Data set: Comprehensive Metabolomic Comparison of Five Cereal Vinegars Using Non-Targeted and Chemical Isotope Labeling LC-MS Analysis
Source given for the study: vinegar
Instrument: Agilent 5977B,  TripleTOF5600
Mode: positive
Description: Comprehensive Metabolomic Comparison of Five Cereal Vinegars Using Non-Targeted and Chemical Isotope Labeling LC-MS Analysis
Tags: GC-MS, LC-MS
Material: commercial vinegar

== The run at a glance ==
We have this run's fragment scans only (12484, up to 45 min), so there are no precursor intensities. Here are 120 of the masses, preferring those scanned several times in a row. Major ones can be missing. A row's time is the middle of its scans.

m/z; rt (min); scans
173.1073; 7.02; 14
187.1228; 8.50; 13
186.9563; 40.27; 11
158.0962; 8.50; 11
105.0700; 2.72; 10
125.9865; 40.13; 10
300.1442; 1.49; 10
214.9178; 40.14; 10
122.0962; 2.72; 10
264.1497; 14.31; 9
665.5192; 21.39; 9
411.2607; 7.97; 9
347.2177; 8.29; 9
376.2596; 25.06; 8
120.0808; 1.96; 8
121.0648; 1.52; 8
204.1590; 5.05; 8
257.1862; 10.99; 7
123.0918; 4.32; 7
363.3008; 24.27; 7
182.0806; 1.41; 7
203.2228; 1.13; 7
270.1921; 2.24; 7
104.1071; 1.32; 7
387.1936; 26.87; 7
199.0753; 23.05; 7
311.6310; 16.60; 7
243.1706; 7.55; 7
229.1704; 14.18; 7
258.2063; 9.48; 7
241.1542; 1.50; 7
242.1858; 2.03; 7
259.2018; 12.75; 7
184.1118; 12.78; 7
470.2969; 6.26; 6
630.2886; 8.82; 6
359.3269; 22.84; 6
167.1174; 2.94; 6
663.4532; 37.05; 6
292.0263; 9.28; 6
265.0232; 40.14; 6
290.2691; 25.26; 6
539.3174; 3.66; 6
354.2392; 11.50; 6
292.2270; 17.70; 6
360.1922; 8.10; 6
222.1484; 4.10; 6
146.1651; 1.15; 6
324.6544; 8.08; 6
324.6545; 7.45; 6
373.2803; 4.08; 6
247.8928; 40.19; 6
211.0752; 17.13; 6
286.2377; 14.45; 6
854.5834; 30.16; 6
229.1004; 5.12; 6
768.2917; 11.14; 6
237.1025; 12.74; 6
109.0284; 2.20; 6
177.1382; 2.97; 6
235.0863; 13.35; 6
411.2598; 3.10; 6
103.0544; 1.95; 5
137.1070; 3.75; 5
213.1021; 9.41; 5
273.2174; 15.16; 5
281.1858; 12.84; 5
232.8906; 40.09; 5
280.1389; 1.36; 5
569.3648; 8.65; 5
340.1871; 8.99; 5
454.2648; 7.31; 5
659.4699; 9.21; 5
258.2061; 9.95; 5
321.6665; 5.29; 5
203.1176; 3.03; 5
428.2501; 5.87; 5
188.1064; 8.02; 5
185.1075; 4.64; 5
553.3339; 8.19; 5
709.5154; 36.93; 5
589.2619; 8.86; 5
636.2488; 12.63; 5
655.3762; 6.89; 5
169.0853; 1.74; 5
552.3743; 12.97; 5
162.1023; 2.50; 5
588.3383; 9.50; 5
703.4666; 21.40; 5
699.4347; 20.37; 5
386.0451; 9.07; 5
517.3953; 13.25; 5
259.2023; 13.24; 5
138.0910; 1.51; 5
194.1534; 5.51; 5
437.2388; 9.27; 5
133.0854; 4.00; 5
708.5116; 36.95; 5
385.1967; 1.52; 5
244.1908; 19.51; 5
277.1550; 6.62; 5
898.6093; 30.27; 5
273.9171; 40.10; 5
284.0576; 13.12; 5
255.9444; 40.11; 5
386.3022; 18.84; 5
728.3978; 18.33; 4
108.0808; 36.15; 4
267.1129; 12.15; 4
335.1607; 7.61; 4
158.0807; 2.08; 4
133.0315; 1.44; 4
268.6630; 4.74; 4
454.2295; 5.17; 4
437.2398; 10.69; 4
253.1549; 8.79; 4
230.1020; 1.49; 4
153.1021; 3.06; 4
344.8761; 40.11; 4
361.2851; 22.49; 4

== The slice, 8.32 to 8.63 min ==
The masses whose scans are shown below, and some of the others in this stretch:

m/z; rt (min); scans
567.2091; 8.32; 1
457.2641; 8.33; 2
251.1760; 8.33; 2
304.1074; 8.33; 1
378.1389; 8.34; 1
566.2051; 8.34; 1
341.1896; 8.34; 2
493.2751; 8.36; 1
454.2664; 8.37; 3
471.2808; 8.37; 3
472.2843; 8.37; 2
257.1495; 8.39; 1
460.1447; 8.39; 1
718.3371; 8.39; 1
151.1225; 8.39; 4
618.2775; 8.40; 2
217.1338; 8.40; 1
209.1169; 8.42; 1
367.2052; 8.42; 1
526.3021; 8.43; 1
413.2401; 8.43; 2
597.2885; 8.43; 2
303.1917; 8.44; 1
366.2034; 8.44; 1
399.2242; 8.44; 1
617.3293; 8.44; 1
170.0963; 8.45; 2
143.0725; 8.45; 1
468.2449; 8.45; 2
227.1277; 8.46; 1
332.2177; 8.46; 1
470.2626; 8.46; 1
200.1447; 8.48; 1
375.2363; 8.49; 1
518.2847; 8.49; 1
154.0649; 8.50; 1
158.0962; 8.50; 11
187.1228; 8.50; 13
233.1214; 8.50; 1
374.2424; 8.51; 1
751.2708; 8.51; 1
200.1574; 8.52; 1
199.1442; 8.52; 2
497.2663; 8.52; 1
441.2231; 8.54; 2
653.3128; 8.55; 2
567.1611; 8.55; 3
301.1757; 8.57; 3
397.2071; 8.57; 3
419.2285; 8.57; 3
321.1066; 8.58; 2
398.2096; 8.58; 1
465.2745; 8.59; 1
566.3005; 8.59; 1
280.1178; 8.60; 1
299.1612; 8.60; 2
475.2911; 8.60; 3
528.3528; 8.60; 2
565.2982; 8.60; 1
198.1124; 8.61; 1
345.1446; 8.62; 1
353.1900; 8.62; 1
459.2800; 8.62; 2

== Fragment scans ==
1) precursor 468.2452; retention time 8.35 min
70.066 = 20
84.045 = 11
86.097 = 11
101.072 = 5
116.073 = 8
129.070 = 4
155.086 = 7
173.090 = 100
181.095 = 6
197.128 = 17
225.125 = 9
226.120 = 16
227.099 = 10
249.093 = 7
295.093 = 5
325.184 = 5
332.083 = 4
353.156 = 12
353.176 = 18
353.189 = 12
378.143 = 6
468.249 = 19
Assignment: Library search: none. Formula: undetermined. Fragments with one fitting formula: 155.086 C12H11+, 101.072 C4H9N2O+, 86.097 C5H12N+, 84.045 C4H6NO+.

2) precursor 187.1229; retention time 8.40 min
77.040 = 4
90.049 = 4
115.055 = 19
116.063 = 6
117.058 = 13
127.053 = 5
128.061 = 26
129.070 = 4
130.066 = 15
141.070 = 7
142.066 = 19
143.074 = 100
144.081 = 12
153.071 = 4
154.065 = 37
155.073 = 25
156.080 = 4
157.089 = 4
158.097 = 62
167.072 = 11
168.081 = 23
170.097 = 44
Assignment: Tentatively Tetrahydroharman, CC1NCCc2c1[nH]c1ccccc21 (C12H14N2, [M+H]+).
Ranked candidates for C12H14N2 [M+H]+:
- Tetrahydroharman, CC1NCCc2c1[nH]c1ccccc21, p=61%
- 1-methyl-2,3,4,5-tetrahydro-1H-pyrido[4,3-b]indole, CC1NCCc2[nH]c3ccccc3c21, p=6%
- something else, p=33%
Fragment ions:
- 170.097 = C12H12N+ loss of NH3
- 158.097 = C11H12N+ loss of CH3N
- 156.080 = C11H10N+ loss of CH5N
- 155.073 = C11H9N+•
- 144.081 = C10H10N+ loss of C2H5N
- 143.074 = C10H9N+•
- 142.066 = C10H8N+ loss of C2H7N
- 141.070 = C11H9+ loss of CH6N2
- 130.066 = C9H8N+ loss of C3H7N
- 129.070 = C10H9+ loss of C2H6N2
- 128.061 = C10H8+•
- 117.058 = C8H7N+•
- 115.055 = C9H7+ loss of C3H8N2

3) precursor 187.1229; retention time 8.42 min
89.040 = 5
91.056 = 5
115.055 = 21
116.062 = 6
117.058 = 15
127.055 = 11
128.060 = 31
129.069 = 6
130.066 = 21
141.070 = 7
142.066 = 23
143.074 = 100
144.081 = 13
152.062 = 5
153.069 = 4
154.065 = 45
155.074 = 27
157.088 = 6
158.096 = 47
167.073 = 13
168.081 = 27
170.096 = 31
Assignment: Tentatively Tetrahydroharman, CC1NCCc2c1[nH]c1ccccc21 (C12H14N2, [M+H]+).
Ranked candidates for C12H14N2 [M+H]+:
- Tetrahydroharman, CC1NCCc2c1[nH]c1ccccc21, p=61%
- 1-methyl-2,3,4,5-tetrahydro-1H-pyrido[4,3-b]indole, CC1NCCc2[nH]c3ccccc3c21, p=6%
- something else, p=33%
Fragment ions:
- 170.096 = C12H12N+ loss of NH3
- 158.096 = C11H12N+ loss of CH3N
- 155.074 = C11H9N+•
- 144.081 = C10H10N+ loss of C2H5N
- 143.074 = C10H9N+•
- 142.066 = C10H8N+ loss of C2H7N
- 141.070 = C11H9+ loss of CH6N2
- 130.066 = C9H8N+ loss of C3H7N
- 127.055 = C10H7+ loss of C2H8N2
- 117.058 = C8H7N+•
- 115.055 = C9H7+ loss of C3H8N2

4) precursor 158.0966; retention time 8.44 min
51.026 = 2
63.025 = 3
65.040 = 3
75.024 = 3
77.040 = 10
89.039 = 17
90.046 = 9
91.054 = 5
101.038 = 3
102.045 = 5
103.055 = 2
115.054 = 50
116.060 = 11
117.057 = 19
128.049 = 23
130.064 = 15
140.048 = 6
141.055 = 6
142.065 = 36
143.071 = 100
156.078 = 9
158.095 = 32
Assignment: Likely formula C11H11N ([M+H]+, ion C11H12N+).
Fragment ions:
- 158.095 = C11H12N+ precursor
- 142.065 = C10H8N+ loss of CH4
- 130.064 = C9H8N+ loss of C2H4
- 128.049 = C9H6N+ loss of C2H6
- 117.057 = C8H7N+•
- 115.054 = C9H7+ loss of C2H5N
- 91.054 = C7H7+ loss of C4H5N
- 89.039 = C7H5+ loss of C4H7N
- 77.040 = C6H5+ loss of C5H7N

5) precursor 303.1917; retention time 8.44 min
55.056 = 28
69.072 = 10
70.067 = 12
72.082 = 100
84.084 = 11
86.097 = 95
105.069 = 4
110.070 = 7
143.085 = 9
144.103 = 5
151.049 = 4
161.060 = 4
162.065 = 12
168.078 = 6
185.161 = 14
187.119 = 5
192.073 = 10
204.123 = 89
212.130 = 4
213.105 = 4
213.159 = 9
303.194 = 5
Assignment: Likely formula C14H26N2O5 ([M+H]+, ion C14H27N2O5+).

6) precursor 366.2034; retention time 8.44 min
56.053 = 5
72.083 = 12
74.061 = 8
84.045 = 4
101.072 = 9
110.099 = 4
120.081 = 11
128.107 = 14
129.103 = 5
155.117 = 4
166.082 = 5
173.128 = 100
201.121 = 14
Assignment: Tentatively Thr-Val-Phe, CC(C)C(NC(=O)C(N)C(C)O)C(=O)NC(Cc1ccccc1)C(=O)O or a related isomer (C18H27N3O5, [M+H]+).
Fragment ions:
- 173.128 = C8H17N2O2+
- 166.082 = C4H12N3O4+
- 129.103 = C6H13N2O+
- 128.107 = C7H14NO+
- 120.081 = C8H10N+
- 101.072 = C4H9N2O+

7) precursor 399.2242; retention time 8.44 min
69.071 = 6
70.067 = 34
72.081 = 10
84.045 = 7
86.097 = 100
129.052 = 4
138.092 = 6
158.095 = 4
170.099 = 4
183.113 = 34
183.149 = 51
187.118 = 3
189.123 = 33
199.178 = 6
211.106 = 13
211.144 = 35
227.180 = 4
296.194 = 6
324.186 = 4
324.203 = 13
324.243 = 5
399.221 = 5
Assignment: Likely formula C18H30N4O6 ([M+H]+, ion C18H31N4O6+).
Fragment ions:
- 399.221 = C18H31N4O6+ precursor
- 211.144 = C11H19N2O2+
- 211.106 = C10H15N2O3+
- 189.123 = C8H17N2O3+
- 183.149 = C10H19N2O+
- 183.113 = C9H15N2O2+
- 138.092 = C8H12NO+
- 86.097 = C5H12N+
- 84.045 = C4H6NO+
- 72.081 = C4H10N+

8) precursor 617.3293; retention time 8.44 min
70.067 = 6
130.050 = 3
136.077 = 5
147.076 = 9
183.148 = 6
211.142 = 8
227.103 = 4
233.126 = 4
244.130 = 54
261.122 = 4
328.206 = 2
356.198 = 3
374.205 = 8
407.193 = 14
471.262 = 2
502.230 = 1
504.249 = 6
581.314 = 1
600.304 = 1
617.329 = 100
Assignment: Likely formula C30H44N6O8 ([M+H]+, ion C30H45N6O8+).
Fragment ions:
- 617.329 = C30H45N6O8+ precursor
- 471.262 = C25H35N4O5+
- 407.193 = C19H27N4O6+
- 356.198 = C20H26N3O3+
- 244.130 = C10H18N3O4+
- 211.142 = C9H17N5O+•
- 147.076 = C5H11N2O3+
- 136.077 = C8H10NO+
- 130.050 = C5H8NO3+

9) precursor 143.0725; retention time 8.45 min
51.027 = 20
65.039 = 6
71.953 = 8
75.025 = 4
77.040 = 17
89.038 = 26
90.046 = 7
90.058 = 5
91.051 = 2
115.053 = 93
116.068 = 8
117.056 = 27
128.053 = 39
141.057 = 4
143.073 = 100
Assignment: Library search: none. Formula: undetermined. Fragments with one fitting formula: 89.038 C7H5+, 77.040 C6H5+, 65.039 C5H5+.

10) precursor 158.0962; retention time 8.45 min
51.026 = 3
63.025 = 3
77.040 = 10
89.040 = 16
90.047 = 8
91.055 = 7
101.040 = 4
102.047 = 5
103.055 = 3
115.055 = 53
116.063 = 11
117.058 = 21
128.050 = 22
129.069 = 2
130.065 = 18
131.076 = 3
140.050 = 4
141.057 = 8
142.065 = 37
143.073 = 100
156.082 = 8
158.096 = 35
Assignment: Likely formula C11H11N ([M+H]+, ion C11H12N+).
Fragment ions:
- 158.096 = C11H12N+ precursor
- 143.073 = C10H9N+•
- 142.065 = C10H8N+ loss of CH4
- 130.065 = C9H8N+ loss of C2H4
- 128.050 = C9H6N+ loss of C2H6
- 117.058 = C8H7N+•
- 116.063 = C9H8+•
- 115.055 = C9H7+ loss of C2H5N
- 91.055 = C7H7+ loss of C4H5N

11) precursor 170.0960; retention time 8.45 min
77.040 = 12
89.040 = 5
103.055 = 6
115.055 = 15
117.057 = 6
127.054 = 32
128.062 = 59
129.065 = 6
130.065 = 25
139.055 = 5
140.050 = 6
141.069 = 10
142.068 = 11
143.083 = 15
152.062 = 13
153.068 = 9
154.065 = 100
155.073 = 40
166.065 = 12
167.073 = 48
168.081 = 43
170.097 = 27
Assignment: Comes out with scan 2, and together they fit one molecule, C12H14N2, as [M+H]+ there and [M+H-NH3]+ here. That would make the ion C12H12N+.
Fragment ions:
- 170.097 = C12H12N+ precursor
- 155.073 = C11H9N+•
- 154.065 = C11H8N+ loss of CH4
- 152.062 = C12H8+•
- 141.069 = C11H9+ loss of CH3N
- 140.050 = C10H6N+ loss of C2H6
- 139.055 = C11H7+ loss of CH5N
- 130.065 = C9H8N+ loss of C3H4
- 128.062 = C10H8+•
- 127.054 = C10H7+ loss of C2H5N
- 115.055 = C9H7+ loss of C3H5N
- 103.055 = C8H7+ loss of C4H5N

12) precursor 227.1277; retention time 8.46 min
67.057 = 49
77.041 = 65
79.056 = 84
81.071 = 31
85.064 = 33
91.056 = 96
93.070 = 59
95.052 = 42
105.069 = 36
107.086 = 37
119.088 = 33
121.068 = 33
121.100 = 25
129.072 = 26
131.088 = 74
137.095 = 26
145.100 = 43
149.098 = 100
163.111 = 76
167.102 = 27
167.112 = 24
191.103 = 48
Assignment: Composition C12H19O4+; not identified further. A better scan would help confirm this. Some main peaks are unassigned, so the spectrum may be mixed.

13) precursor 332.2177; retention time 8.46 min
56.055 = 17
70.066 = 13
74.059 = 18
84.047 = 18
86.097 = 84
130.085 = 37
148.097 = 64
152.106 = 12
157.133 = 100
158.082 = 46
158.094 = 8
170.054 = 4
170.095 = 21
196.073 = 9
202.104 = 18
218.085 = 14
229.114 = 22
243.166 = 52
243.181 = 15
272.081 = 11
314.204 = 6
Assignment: Likely formula C15H29N3O5 ([M+H]+, ion C15H30N3O5+).
Fragment ions:
- 158.082 = C7H12NO3+
- 157.133 = C8H17N2O+
- 152.106 = C9H14NO+
- 148.097 = C6H14NO3+
- 86.097 = C5H12N+
- 74.059 = C3H8NO+
- 70.066 = C4H8N+

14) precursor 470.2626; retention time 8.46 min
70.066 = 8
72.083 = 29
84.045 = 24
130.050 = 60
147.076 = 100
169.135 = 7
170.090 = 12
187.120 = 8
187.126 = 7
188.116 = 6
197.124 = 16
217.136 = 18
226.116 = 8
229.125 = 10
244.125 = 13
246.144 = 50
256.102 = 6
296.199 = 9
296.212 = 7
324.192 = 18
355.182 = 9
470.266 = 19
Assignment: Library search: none. Formula: undetermined. Fragments with one fitting formula: 169.135 C9H17N2O+, 130.050 C5H8NO3+, 84.045 C4H6NO+.

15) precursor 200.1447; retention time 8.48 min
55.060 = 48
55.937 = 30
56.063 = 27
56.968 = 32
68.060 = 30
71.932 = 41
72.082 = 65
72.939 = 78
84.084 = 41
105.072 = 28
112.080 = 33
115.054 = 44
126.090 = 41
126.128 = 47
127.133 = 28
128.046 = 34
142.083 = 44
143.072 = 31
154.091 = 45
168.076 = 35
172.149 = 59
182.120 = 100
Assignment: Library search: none. Formula: undetermined. Mass differences fit CO to 172.149.

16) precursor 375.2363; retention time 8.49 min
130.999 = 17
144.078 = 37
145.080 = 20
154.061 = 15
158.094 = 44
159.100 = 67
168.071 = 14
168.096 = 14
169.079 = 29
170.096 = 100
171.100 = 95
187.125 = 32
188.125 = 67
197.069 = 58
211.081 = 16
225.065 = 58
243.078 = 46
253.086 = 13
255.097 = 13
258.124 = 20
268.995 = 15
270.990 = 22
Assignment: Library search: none. Formula: undetermined. Fragments with one fitting formula: 170.096 C12H12N+.

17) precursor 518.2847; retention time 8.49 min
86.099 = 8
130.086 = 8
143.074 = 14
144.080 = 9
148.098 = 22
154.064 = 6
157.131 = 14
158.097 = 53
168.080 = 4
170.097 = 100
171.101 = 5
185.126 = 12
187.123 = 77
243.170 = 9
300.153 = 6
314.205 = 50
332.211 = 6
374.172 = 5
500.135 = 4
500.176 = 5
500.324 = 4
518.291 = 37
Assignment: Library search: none. Formula: undetermined. Fragments with one fitting formula: 170.097 C12H12N+, 158.097 C11H12N+, 144.080 C10H10N+.

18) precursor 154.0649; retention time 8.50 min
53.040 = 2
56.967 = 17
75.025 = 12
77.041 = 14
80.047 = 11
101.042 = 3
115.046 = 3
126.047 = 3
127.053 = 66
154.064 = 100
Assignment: Composition C11H8N+; not identified further. Possibly formed in the source.
Fragment ions:
- 154.064 = C11H8N+ precursor
- 127.053 = C10H7+ loss of HCN

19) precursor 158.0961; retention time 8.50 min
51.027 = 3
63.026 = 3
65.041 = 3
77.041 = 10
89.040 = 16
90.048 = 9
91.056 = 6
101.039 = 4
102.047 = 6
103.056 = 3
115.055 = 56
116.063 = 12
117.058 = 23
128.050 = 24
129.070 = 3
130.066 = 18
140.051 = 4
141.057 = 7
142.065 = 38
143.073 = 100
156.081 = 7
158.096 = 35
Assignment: Likely formula C11H11N ([M+H]+, ion C11H12N+).
Fragment ions:
- 158.096 = C11H12N+ precursor
- 143.073 = C10H9N+•
- 142.065 = C10H8N+ loss of CH4
- 130.066 = C9H8N+ loss of C2H4
- 128.050 = C9H6N+ loss of C2H6
- 117.058 = C8H7N+•
- 116.063 = C9H8+•
- 115.055 = C9H7+ loss of C2H5N

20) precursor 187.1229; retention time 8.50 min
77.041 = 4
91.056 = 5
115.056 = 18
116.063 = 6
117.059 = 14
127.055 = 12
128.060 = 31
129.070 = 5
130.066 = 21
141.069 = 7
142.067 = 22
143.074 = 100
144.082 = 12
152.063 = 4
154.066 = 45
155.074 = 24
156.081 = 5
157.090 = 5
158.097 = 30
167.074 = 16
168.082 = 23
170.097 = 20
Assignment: Composition C12H15N2+; not identified further.

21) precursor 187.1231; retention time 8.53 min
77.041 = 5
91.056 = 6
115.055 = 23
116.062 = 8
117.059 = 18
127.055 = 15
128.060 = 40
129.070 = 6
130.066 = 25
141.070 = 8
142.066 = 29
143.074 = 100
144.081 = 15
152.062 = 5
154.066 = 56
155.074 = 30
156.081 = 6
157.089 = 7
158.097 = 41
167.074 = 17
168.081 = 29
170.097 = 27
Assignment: Tentatively Tetrahydroharman, CC1NCCc2c1[nH]c1ccccc21 (C12H14N2, [M+H]+).
Ranked candidates for C12H14N2 [M+H]+:
- Tetrahydroharman, CC1NCCc2c1[nH]c1ccccc21, p=60%
- 1-methyl-2,3,4,5-tetrahydro-1H-pyrido[4,3-b]indole, CC1NCCc2[nH]c3ccccc3c21, p=6%
- something else, p=34%
Fragment ions:
- 170.097 = C12H12N+ loss of NH3
- 158.097 = C11H12N+ loss of CH3N
- 156.081 = C11H10N+ loss of CH5N
- 155.074 = C11H9N+•
- 144.081 = C10H10N+ loss of C2H5N
- 143.074 = C10H9N+•
- 142.066 = C10H8N+ loss of C2H7N
- 141.070 = C11H9+ loss of CH6N2
- 130.066 = C9H8N+ loss of C3H7N
- 129.070 = C10H9+ loss of C2H6N2
- 127.055 = C10H7+ loss of C2H8N2
- 115.055 = C9H7+ loss of C3H8N2

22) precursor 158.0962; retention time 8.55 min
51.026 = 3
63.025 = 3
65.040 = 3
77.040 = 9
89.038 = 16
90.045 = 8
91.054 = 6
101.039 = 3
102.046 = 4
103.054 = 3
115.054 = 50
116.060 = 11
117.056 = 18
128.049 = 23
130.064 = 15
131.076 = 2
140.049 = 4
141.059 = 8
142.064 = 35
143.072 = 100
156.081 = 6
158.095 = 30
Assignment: Likely formula C11H11N ([M+H]+, ion C11H12N+).
Fragment ions:
- 158.095 = C11H12N+ precursor
- 143.072 = C10H9N+•
- 142.064 = C10H8N+ loss of CH4
- 128.049 = C9H6N+ loss of C2H6
- 117.056 = C8H7N+•
- 115.054 = C9H7+ loss of C2H5N
- 91.054 = C7H7+ loss of C4H5N
- 89.038 = C7H5+ loss of C4H7N
- 77.040 = C6H5+ loss of C5H7N

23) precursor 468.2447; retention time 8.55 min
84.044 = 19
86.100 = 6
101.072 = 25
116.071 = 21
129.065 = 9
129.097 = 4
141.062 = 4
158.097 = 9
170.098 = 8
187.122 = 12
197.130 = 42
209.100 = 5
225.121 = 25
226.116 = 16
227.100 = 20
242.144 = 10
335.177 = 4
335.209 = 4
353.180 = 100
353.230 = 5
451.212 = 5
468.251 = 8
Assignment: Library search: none. Formula: undetermined. Fragments with one fitting formula: 158.097 C11H12N+, 116.071 C5H10NO2+, 101.072 C4H9N2O+, 84.044 C4H6NO+.

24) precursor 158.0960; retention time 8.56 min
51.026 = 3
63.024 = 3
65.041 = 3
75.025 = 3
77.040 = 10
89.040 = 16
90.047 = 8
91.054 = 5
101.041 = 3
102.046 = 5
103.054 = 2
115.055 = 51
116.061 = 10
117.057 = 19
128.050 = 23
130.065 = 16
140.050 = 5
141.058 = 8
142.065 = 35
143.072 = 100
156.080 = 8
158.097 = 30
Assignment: Composition C11H12N+; not identified further.
Fragment ions:
- 158.097 = C11H12N+ precursor
- 143.072 = C10H9N+•
- 142.065 = C10H8N+ loss of CH4
- 130.065 = C9H8N+ loss of C2H4
- 128.050 = C9H6N+ loss of C2H6
- 117.057 = C8H7N+•
- 116.061 = C9H8+•
- 115.055 = C9H7+ loss of C2H5N
- 91.054 = C7H7+ loss of C4H5N
- 89.040 = C7H5+ loss of C4H7N

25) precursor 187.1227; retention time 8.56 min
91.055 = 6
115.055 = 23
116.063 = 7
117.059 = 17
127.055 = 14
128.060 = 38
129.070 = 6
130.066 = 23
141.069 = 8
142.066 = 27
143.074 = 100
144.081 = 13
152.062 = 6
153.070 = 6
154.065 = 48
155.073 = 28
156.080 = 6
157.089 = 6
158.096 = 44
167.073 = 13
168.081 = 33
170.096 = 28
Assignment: Tentatively Tetrahydroharman, CC1NCCc2c1[nH]c1ccccc21 (C12H14N2, [M+H]+).
Ranked candidates for C12H14N2 [M+H]+:
- Tetrahydroharman, CC1NCCc2c1[nH]c1ccccc21, p=60%
- 1-methyl-2,3,4,5-tetrahydro-1H-pyrido[4,3-b]indole, CC1NCCc2[nH]c3ccccc3c21, p=6%
- something else, p=34%
Fragment ions:
- 170.096 = C12H12N+ loss of NH3
- 158.096 = C11H12N+ loss of CH3N
- 156.080 = C11H10N+ loss of CH5N
- 155.073 = C11H9N+•
- 144.081 = C10H10N+ loss of C2H5N
- 143.074 = C10H9N+•
- 142.066 = C10H8N+ loss of C2H7N
- 141.069 = C11H9+ loss of CH6N2
- 130.066 = C9H8N+ loss of C3H7N
- 129.070 = C10H9+ loss of C2H6N2
- 127.055 = C10H7+ loss of C2H8N2
- 115.055 = C9H7+ loss of C3H8N2
- 91.055 = C7H7+ loss of C5H8N2

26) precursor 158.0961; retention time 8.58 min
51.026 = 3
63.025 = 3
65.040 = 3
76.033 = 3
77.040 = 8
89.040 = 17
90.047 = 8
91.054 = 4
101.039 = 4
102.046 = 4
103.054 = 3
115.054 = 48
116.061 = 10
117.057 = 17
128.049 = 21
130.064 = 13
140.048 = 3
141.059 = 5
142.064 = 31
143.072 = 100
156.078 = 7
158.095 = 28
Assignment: Likely formula C11H11N ([M+H]+, ion C11H12N+).
Fragment ions:
- 158.095 = C11H12N+ precursor
- 143.072 = C10H9N+•
- 142.064 = C10H8N+ loss of CH4
- 130.064 = C9H8N+ loss of C2H4
- 128.049 = C9H6N+ loss of C2H6
- 117.057 = C8H7N+•
- 115.054 = C9H7+ loss of C2H5N
- 91.054 = C7H7+ loss of C4H5N
- 89.040 = C7H5+ loss of C4H7N

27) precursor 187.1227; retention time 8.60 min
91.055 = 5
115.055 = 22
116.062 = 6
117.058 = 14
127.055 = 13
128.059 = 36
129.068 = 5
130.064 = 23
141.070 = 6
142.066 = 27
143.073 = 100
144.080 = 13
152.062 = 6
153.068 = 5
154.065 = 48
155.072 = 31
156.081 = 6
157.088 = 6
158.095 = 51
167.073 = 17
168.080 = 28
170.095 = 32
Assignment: Tentatively Tetrahydroharman, CC1NCCc2c1[nH]c1ccccc21 (C12H14N2, [M+H]+).
Ranked candidates for C12H14N2 [M+H]+:
- Tetrahydroharman, CC1NCCc2c1[nH]c1ccccc21, p=61%
- 1-methyl-2,3,4,5-tetrahydro-1H-pyrido[4,3-b]indole, CC1NCCc2[nH]c3ccccc3c21, p=6%
- something else, p=33%
Fragment ions:
- 170.095 = C12H12N+ loss of NH3
- 158.095 = C11H12N+ loss of CH3N
- 156.081 = C11H10N+ loss of CH5N
- 155.072 = C11H9N+•
- 144.080 = C10H10N+ loss of C2H5N
- 143.073 = C10H9N+•
- 142.066 = C10H8N+ loss of C2H7N
- 141.070 = C11H9+ loss of CH6N2
- 130.064 = C9H8N+ loss of C3H7N
- 127.055 = C10H7+ loss of C2H8N2
- 117.058 = C8H7N+•
- 115.055 = C9H7+ loss of C3H8N2
- 91.055 = C7H7+ loss of C5H8N2

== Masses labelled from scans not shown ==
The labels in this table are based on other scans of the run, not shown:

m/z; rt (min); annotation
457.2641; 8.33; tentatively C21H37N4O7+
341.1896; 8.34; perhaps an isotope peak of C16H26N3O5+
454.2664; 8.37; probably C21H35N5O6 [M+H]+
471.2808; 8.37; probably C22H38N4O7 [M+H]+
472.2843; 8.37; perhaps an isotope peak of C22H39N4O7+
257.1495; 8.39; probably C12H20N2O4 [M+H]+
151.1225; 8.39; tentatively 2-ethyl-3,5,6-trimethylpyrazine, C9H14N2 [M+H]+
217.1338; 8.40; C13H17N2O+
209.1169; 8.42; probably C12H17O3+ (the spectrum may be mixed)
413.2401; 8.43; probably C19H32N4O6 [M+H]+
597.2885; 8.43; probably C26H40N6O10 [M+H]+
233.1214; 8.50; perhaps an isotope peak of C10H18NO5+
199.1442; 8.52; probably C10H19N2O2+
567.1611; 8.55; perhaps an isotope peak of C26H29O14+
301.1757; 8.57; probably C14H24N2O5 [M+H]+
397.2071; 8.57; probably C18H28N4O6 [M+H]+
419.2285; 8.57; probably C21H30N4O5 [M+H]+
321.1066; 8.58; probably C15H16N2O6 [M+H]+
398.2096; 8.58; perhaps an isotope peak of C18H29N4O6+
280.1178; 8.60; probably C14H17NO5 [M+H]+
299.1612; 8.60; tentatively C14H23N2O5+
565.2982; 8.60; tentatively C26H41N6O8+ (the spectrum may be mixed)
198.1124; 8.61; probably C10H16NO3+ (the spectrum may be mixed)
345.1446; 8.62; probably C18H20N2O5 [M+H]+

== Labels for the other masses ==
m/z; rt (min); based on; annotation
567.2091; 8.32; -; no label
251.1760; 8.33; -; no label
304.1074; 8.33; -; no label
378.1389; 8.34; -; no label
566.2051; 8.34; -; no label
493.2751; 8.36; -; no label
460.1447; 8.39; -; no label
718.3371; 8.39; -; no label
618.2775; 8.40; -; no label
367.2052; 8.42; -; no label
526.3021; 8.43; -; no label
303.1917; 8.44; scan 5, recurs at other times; probably C14H26N2O5 [M+H]+ (perhaps background, or a peak's tail)
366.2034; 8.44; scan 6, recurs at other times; tentatively Thr-Val-Phe or an isomer, C18H27N3O5 [M+H]+ (perhaps background, or a peak's tail)
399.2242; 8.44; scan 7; probably C18H30N4O6 [M+H]+
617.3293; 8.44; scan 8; probably C30H44N6O8 [M+H]+
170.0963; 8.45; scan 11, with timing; probably [M+H-NH3]+ of the molecule that gives 187.1228 (tentatively Tetrahydroharman)
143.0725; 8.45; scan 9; no label
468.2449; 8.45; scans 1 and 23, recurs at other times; no label (perhaps background, or a peak's tail)
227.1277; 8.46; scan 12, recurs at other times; probably C12H19O4+ (the spectrum may be mixed) (perhaps background, or a peak's tail)
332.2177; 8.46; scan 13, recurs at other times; probably C15H29N3O5 [M+H]+ (perhaps background, or a peak's tail)
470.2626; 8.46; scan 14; no label
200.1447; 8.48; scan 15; no label
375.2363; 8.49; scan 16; no label
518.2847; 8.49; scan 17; no label
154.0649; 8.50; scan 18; probably C11H8N+
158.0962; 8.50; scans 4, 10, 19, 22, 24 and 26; probably C11H11N [M+H]+
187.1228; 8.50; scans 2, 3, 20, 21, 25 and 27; tentatively Tetrahydroharman, C12H14N2 [M+H]+
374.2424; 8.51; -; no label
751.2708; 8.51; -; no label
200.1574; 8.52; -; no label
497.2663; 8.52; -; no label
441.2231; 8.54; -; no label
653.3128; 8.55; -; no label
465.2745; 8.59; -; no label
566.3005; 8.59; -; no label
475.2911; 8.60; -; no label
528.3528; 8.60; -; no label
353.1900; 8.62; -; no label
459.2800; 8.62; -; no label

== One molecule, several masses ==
- At 8.50 min, 2 masses probably come from one molecule, tentatively Tetrahydroharman (C12H14N2): 187.1228 [M+H]+ and 170.0963 [M+H-NH3]+.